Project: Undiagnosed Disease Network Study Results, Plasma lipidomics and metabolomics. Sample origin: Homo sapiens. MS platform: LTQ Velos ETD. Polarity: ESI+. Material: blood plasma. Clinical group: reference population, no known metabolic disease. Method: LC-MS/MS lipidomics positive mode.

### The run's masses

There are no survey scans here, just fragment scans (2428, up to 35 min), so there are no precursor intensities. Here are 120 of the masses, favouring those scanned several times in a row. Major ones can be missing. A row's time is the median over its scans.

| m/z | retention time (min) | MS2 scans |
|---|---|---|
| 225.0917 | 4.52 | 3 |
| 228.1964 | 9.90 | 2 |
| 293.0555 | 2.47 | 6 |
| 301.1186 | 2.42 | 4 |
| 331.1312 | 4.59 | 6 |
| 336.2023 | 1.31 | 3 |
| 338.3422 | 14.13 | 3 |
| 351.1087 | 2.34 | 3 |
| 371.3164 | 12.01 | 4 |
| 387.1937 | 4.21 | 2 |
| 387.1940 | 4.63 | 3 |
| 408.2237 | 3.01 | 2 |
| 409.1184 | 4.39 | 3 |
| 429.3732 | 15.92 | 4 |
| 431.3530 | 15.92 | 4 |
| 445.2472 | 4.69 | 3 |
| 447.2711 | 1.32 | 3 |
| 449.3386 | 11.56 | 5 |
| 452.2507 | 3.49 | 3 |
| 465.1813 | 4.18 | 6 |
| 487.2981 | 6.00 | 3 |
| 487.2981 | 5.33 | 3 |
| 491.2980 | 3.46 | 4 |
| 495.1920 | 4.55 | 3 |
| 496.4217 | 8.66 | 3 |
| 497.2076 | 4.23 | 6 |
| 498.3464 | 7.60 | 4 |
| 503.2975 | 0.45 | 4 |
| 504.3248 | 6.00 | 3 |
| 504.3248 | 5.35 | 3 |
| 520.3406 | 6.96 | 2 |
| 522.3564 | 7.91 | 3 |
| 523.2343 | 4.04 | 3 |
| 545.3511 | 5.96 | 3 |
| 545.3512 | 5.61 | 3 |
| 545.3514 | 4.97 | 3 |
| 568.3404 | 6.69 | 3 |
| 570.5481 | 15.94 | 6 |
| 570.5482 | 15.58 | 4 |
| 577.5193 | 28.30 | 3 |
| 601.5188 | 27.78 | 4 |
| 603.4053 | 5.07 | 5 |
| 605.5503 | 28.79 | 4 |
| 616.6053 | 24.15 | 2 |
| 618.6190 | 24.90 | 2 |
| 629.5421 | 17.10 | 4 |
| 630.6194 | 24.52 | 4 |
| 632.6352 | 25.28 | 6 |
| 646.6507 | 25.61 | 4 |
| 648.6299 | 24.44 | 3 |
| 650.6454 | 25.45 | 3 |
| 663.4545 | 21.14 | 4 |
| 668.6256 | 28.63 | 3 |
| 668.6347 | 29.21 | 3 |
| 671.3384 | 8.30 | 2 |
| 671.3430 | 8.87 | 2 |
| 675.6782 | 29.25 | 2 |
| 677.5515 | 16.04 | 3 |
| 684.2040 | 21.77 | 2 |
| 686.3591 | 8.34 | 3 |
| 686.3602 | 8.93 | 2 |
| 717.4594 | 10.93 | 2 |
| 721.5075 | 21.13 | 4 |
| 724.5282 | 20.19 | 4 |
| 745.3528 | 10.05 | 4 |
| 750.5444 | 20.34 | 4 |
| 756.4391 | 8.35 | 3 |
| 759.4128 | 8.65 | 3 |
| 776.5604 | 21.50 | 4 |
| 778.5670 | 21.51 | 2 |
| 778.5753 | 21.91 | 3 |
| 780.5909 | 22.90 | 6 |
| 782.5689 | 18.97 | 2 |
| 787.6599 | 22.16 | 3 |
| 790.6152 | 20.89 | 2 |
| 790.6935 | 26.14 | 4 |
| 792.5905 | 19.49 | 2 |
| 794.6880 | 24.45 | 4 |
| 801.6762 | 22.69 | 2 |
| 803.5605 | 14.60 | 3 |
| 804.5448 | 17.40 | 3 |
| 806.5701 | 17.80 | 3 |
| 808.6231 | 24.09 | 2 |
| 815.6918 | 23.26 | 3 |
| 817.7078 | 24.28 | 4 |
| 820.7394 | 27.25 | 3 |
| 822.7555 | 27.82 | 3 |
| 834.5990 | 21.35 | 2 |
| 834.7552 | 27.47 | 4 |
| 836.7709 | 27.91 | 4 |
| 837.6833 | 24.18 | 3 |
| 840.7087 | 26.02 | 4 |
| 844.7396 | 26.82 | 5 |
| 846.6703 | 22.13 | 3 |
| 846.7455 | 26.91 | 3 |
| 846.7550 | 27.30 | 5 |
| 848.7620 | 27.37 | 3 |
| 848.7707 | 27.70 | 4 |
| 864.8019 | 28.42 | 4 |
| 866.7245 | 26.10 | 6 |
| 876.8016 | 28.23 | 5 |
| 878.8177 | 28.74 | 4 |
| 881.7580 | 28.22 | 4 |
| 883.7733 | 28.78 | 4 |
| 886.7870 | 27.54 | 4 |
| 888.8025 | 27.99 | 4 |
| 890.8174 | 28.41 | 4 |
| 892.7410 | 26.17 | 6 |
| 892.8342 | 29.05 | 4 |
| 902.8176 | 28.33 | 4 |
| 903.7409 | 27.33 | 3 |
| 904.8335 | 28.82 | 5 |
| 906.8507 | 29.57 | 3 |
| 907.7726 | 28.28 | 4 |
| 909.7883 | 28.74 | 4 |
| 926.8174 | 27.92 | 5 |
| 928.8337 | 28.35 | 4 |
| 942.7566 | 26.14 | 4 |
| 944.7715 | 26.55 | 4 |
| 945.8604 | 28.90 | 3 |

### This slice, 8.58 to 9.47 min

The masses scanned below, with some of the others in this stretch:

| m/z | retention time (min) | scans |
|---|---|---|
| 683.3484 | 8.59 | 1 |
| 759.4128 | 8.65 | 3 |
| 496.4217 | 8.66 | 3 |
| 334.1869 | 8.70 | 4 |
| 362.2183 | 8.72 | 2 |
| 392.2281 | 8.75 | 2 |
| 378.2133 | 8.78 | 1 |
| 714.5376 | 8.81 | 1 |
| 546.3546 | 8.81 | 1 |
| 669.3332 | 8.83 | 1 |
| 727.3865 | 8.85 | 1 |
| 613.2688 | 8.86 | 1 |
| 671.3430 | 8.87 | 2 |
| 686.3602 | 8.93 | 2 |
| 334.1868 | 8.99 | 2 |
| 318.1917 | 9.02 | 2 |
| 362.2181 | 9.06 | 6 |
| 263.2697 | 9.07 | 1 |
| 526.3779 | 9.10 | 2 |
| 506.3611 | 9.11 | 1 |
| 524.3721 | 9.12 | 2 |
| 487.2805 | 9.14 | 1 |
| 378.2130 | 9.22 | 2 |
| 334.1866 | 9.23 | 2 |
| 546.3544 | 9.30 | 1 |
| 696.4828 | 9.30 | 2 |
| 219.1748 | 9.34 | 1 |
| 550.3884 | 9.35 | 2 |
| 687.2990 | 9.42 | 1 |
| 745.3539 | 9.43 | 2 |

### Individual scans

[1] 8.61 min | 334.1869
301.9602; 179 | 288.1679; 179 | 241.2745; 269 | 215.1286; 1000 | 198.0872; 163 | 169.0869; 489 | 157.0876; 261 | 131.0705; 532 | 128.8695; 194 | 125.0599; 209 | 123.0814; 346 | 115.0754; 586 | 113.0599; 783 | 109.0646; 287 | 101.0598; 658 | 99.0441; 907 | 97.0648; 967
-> Ion formula probably C15H28NO7+. This spectrum alone may not be enough to confirm it. Estimated probability 0.76.
Annotated peaks:
  m/z 215.1286 C11H19O4+
  m/z 169.0869 C9H13O3+
  m/z 131.0705 C6H11O3+
  m/z 125.0599 C7H9O2+
  m/z 123.0814 C8H11O+
  m/z 115.0754 C6H11O2+
  m/z 113.0599 C6H9O2+
  m/z 109.0646 C7H9O+
  m/z 101.0598 C5H9O2+
  m/z 99.0441 C5H7O2+
  m/z 97.0648 C6H9O+

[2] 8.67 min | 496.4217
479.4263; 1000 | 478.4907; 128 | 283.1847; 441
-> Ion formula C26H58NO7+; adduct and structure open. A better scan would help confirm this. Some main peaks are unassigned, so the spectrum may be mixed.

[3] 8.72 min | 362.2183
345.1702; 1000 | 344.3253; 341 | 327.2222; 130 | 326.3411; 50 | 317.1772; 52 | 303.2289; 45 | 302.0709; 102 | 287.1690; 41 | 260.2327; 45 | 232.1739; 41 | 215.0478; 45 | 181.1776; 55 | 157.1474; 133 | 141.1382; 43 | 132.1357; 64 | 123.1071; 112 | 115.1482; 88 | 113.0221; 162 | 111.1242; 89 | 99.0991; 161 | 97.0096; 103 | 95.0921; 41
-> Ion formula C17H32NO7+; adduct and structure open. A better scan would help confirm this.

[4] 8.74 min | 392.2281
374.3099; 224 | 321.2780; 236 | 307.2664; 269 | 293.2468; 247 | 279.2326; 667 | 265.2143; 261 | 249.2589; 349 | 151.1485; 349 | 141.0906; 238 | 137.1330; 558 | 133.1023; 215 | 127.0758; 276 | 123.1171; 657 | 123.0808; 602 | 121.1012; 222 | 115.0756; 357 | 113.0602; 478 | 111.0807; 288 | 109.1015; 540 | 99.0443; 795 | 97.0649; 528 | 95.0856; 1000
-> Ion formula probably C18H34NO8+. A better scan would help confirm this. Estimated probability 0.79.
Annotated peaks:
  m/z 151.1485 C11H19+
  m/z 141.0906 C8H13O2+
  m/z 137.1330 C10H17+
  m/z 133.1023 C10H13+
  m/z 127.0758 C7H11O2+
  m/z 123.1171 C9H15+
  m/z 123.0808 C8H11O+
  m/z 121.1012 C9H13+
  m/z 115.0756 C6H11O2+
  m/z 113.0602 C6H9O2+
  m/z 111.0807 C7H11O+
  m/z 109.1015 C8H13+
  m/z 99.0443 C5H7O2+
  m/z 97.0649 C6H9O+
  m/z 95.0856 C7H11+

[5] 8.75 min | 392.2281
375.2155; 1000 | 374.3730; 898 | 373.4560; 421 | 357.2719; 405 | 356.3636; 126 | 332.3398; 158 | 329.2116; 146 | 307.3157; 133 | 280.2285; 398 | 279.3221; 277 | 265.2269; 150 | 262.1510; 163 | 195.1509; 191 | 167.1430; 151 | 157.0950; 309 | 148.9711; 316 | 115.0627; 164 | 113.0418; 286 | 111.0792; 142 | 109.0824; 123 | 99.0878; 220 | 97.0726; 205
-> Ion formula probably C18H34NO8+. A better scan would help confirm this.

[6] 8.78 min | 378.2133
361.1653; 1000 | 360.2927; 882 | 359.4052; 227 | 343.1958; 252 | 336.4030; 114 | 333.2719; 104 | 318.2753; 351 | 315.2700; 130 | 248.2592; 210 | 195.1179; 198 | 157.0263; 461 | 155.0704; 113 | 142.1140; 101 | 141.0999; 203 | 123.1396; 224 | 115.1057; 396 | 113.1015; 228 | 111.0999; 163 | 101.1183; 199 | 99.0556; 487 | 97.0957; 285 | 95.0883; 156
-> Ion formula probably C17H32NO8+. A better scan would help confirm this. Some main peaks are unassigned, so the spectrum may be mixed.

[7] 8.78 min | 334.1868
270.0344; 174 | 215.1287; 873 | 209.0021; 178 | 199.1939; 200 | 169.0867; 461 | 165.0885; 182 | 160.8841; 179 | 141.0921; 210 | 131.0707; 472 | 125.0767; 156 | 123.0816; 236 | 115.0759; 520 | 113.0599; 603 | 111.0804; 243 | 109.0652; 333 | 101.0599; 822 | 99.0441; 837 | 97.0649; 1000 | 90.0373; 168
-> Ion formula probably C15H28NO7+. This spectrum alone may not be enough to confirm it. Estimated probability 0.79.
Annotated peaks:
  m/z 215.1287 C11H19O4+
  m/z 169.0867 C9H13O3+
  m/z 141.0921 C8H13O2+
  m/z 131.0707 C6H11O3+
  m/z 123.0816 C8H11O+
  m/z 115.0759 C6H11O2+
  m/z 113.0599 C6H9O2+
  m/z 111.0804 C7H11O+
  m/z 109.0652 C7H9O+
  m/z 101.0599 C5H9O2+
  m/z 99.0441 C5H7O2+
  m/z 97.0649 C6H9O+

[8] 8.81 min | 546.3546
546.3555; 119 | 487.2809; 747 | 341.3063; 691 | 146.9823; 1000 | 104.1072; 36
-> Likely the lipid LPC 18:0 (C26H54NO7P, [M+Na]+). Estimated probability 0.73.
Annotated peaks:
  m/z 546.3555 C26H54NNaO7P+ (precursor)
  m/z 487.2809 C23H45NaO7P+ (C3H9N lost)
  m/z 341.3063 C21H41O3+
  m/z 146.9823 C2H5NaO4P+

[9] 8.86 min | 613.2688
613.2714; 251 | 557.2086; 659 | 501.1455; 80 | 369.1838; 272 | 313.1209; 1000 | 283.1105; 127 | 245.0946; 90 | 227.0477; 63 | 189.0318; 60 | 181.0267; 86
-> Losses from the precursor: C4H8 to 557.2086. Formula candidates: C30H47O9P2+, score 0.15.

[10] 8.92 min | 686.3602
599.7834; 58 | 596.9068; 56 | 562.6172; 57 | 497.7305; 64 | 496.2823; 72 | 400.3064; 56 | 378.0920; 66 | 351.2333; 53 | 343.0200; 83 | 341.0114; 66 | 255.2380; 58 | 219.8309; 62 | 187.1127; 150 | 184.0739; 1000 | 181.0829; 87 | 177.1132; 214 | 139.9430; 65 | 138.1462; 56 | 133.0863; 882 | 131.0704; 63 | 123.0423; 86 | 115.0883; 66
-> Small ions: 133.0863 C6H13O3+, 131.0704 C6H11O3+. Commonly read as 133.0863 (polyethylene glycol unit), though other structures fit.

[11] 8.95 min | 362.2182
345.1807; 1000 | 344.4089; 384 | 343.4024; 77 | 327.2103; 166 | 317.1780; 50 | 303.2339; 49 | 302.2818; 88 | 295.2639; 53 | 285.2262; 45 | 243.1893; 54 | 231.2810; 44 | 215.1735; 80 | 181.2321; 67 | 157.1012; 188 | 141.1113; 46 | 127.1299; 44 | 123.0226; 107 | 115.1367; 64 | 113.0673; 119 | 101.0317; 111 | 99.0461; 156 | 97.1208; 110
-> Ion formula C17H32NO7+; adduct and structure open. A better scan would help confirm this.

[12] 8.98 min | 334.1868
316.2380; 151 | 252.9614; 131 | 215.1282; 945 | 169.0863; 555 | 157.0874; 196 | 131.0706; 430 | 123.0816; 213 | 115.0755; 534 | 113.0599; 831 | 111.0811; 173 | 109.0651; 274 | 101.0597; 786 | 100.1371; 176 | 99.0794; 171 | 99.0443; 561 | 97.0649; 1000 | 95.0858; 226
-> Ion formula probably C15H28NO7+. This spectrum alone may not be enough to confirm it. Estimated probability 0.78.
Annotated peaks:
  m/z 215.1282 C11H19O4+
  m/z 169.0863 C9H13O3+
  m/z 131.0706 C6H11O3+
  m/z 123.0816 C8H11O+
  m/z 115.0755 C6H11O2+
  m/z 113.0599 C6H9O2+
  m/z 111.0811 C7H11O+
  m/z 109.0651 C7H9O+
  m/z 101.0597 C5H9O2+
  m/z 99.0443 C5H7O2+
  m/z 97.0649 C6H9O+
  m/z 95.0858 C7H11+

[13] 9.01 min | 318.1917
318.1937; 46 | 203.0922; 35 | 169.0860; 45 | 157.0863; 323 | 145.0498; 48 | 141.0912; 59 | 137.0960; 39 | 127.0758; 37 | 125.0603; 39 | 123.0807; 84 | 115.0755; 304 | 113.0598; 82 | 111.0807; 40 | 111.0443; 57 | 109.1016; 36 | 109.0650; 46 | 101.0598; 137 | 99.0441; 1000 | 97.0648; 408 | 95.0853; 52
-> Likely formula C15H24O6 ([M+NH4]+, ion C15H28NO6+). Estimated probability 0.88.
Annotated peaks:
  m/z 318.1937 C15H28NO6+ (precursor)
  m/z 169.0860 C9H13O3+
  m/z 157.0863 C8H13O3+
  m/z 145.0498 C6H9O4+
  m/z 141.0912 C8H13O2+
  m/z 123.0807 C8H11O+
  m/z 115.0755 C6H11O2+
  m/z 113.0598 C6H9O2+
  m/z 111.0807 C7H11O+
  m/z 111.0443 C6H7O2+
  m/z 109.0650 C7H9O+
  m/z 101.0598 C5H9O2+
  m/z 99.0441 C5H7O2+
  m/z 97.0648 C6H9O+
  m/z 95.0853 C7H11+
Ranked candidates for C15H24O6 [M+NH4]+:
  CC=COC1C(C2COC(C)(C)O2)OC2OC(C)(C)OC21 0.11
  other 0.89

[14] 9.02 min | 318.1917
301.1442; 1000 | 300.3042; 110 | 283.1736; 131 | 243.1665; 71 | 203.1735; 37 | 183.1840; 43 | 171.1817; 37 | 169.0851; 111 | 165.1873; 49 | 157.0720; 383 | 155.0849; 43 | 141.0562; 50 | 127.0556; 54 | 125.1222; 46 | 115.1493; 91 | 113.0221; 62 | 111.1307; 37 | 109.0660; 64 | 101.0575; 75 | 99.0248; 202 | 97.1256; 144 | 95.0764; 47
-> Ion formula C15H28NO6+; adduct and structure open. A better scan would help confirm this. Some main peaks are unassigned, so the spectrum may be mixed.

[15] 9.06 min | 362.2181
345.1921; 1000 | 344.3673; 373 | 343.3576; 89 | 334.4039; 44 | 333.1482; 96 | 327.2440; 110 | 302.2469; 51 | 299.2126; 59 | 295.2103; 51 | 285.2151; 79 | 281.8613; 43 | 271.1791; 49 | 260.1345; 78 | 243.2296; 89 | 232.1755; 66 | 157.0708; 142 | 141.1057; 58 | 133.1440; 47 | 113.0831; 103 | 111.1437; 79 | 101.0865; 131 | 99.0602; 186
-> Likely formula C17H28O7 ([M+NH4]+, ion C17H32NO7+). A better scan would help confirm this. Estimated probability 0.75.
Annotated peaks:
  m/z 345.1921 C17H29O7+ (NH3 lost)

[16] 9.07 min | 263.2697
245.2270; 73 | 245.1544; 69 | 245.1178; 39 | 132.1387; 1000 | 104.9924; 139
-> Ion formula probably C14H35N2O2+. Estimated probability 0.74.
Annotated peaks:
  m/z 132.1387 C7H18NO+

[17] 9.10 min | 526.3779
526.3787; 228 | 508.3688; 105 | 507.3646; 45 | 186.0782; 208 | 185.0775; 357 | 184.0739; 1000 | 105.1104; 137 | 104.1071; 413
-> Ion formula probably C26H55NO7P+. The selected precursor is its M+2 isotope peak. Estimated probability 0.86.

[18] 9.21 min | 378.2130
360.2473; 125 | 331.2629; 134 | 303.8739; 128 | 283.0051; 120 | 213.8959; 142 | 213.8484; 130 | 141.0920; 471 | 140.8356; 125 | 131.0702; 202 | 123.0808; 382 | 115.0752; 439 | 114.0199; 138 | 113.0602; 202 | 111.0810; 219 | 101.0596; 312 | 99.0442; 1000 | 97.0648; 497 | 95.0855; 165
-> Ion formula probably C17H32NO8+. This spectrum alone may not be enough to confirm it. Estimated probability 0.63.
Annotated peaks:
  m/z 141.0920 C8H13O2+
  m/z 131.0702 C6H11O3+
  m/z 123.0808 C8H11O+
  m/z 115.0752 C6H11O2+
  m/z 113.0602 C6H9O2+
  m/z 111.0810 C7H11O+
  m/z 101.0596 C5H9O2+
  m/z 99.0442 C5H7O2+
  m/z 97.0648 C6H9O+
  m/z 95.0855 C7H11+

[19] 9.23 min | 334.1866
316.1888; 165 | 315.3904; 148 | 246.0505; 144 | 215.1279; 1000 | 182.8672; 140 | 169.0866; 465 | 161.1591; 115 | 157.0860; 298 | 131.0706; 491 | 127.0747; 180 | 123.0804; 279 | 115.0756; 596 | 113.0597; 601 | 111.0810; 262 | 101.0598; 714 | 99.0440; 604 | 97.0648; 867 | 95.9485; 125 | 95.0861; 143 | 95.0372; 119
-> Ion formula probably C15H28NO7+. This spectrum alone may not be enough to confirm it. Estimated probability 0.81.
Annotated peaks:
  m/z 215.1279 C11H19O4+
  m/z 169.0866 C9H13O3+
  m/z 157.0860 C8H13O3+
  m/z 131.0706 C6H11O3+
  m/z 127.0747 C7H11O2+
  m/z 123.0804 C8H11O+
  m/z 115.0756 C6H11O2+
  m/z 113.0597 C6H9O2+
  m/z 111.0810 C7H11O+
  m/z 101.0598 C5H9O2+
  m/z 99.0440 C5H7O2+
  m/z 97.0648 C6H9O+
  m/z 95.0861 C7H11+

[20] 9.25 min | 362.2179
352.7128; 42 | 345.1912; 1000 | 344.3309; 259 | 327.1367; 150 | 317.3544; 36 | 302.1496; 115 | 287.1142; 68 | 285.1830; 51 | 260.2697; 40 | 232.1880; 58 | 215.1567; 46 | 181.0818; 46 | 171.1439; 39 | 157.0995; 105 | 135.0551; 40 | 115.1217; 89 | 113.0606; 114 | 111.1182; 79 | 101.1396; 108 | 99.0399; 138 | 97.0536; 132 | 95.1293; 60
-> Likely formula C17H28O7 ([M+NH4]+, ion C17H32NO7+). A better scan would help confirm this. Estimated probability 0.75.
Annotated peaks:
  m/z 345.1912 C17H29O7+ (NH3 lost)
  m/z 113.0606 C6H9O2+

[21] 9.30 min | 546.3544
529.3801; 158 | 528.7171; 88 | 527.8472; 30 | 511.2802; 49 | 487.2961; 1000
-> Ion formula C26H54NNaO7P+; adduct and structure open. A better scan would help confirm this. Some main peaks are unassigned, so the spectrum may be mixed.

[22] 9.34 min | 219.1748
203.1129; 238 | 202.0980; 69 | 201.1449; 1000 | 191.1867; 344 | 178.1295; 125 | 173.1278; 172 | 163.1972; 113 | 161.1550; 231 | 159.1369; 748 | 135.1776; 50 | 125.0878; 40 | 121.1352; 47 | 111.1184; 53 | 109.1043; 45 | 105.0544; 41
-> Ion formula C15H23O+; adduct and structure open. A better scan would help confirm this. Some main peaks are unassigned, so the spectrum may be mixed.

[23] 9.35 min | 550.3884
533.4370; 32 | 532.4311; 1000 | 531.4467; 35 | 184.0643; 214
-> Ion formula probably C28H57NO7P+. Some main peaks are unassigned, so the spectrum may be mixed.

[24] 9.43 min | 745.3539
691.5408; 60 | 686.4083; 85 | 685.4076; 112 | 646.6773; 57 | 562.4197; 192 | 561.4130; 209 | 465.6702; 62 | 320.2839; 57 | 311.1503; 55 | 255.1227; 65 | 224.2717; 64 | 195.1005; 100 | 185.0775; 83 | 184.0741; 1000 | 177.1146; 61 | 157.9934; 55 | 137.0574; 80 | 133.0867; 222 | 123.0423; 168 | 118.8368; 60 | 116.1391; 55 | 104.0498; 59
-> Small ions: 133.0867 C6H13O3+, 104.0498 C7H6N+. Commonly read as 133.0867 (polyethylene glycol unit), though other structures fit.

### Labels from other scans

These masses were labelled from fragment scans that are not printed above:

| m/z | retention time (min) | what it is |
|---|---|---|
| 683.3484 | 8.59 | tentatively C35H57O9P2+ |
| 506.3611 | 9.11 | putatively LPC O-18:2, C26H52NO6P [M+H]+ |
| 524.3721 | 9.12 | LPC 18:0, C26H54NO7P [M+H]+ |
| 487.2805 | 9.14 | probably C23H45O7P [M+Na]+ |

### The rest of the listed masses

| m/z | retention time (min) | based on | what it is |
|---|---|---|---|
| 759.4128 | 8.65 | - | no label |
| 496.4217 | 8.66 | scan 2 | probably C26H58NO7+ (the spectrum may be mixed) |
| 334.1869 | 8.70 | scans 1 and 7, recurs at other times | tentatively C15H28NO7+ (perhaps background, or a peak's tail) |
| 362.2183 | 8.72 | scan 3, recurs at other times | probably C17H32NO7+ (perhaps background, or a peak's tail) |
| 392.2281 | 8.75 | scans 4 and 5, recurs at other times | tentatively C18H34NO8+ (perhaps background, or a peak's tail) |
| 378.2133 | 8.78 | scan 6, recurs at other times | tentatively C17H32NO8+ (the spectrum may be mixed) (perhaps background, or a peak's tail) |
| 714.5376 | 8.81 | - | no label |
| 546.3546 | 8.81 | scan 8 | likely LPC 18:0, C26H54NO7P [M+Na]+ |
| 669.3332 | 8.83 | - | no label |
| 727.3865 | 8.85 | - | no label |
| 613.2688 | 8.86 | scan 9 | no label |
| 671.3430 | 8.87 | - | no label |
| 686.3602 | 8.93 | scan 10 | no label |
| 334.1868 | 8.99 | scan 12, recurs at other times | tentatively C15H28NO7+ (perhaps background, or a peak's tail) |
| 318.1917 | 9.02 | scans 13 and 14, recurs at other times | probably C15H24O6 [M+NH4]+ (perhaps background, or a peak's tail) |
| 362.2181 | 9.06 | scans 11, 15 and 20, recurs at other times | probably C17H28O7 [M+NH4]+ (perhaps background, or a peak's tail) |
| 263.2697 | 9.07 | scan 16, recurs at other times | tentatively C14H35N2O2+ (perhaps background, or a peak's tail) |
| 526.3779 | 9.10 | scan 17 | perhaps an isotope peak of C26H55NO7P+ |
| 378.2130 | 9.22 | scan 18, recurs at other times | tentatively C17H32NO8+ (perhaps background, or a peak's tail) |
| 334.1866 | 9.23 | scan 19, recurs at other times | tentatively C15H28NO7+ (perhaps background, or a peak's tail) |
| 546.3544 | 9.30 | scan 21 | probably C26H54NNaO7P+ (the spectrum may be mixed) |
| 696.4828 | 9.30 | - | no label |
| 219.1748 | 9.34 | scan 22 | probably C15H23O+ (the spectrum may be mixed) |
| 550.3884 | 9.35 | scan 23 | tentatively C28H57NO7P+ (the spectrum may be mixed) |
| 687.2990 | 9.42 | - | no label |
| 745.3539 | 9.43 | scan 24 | no label |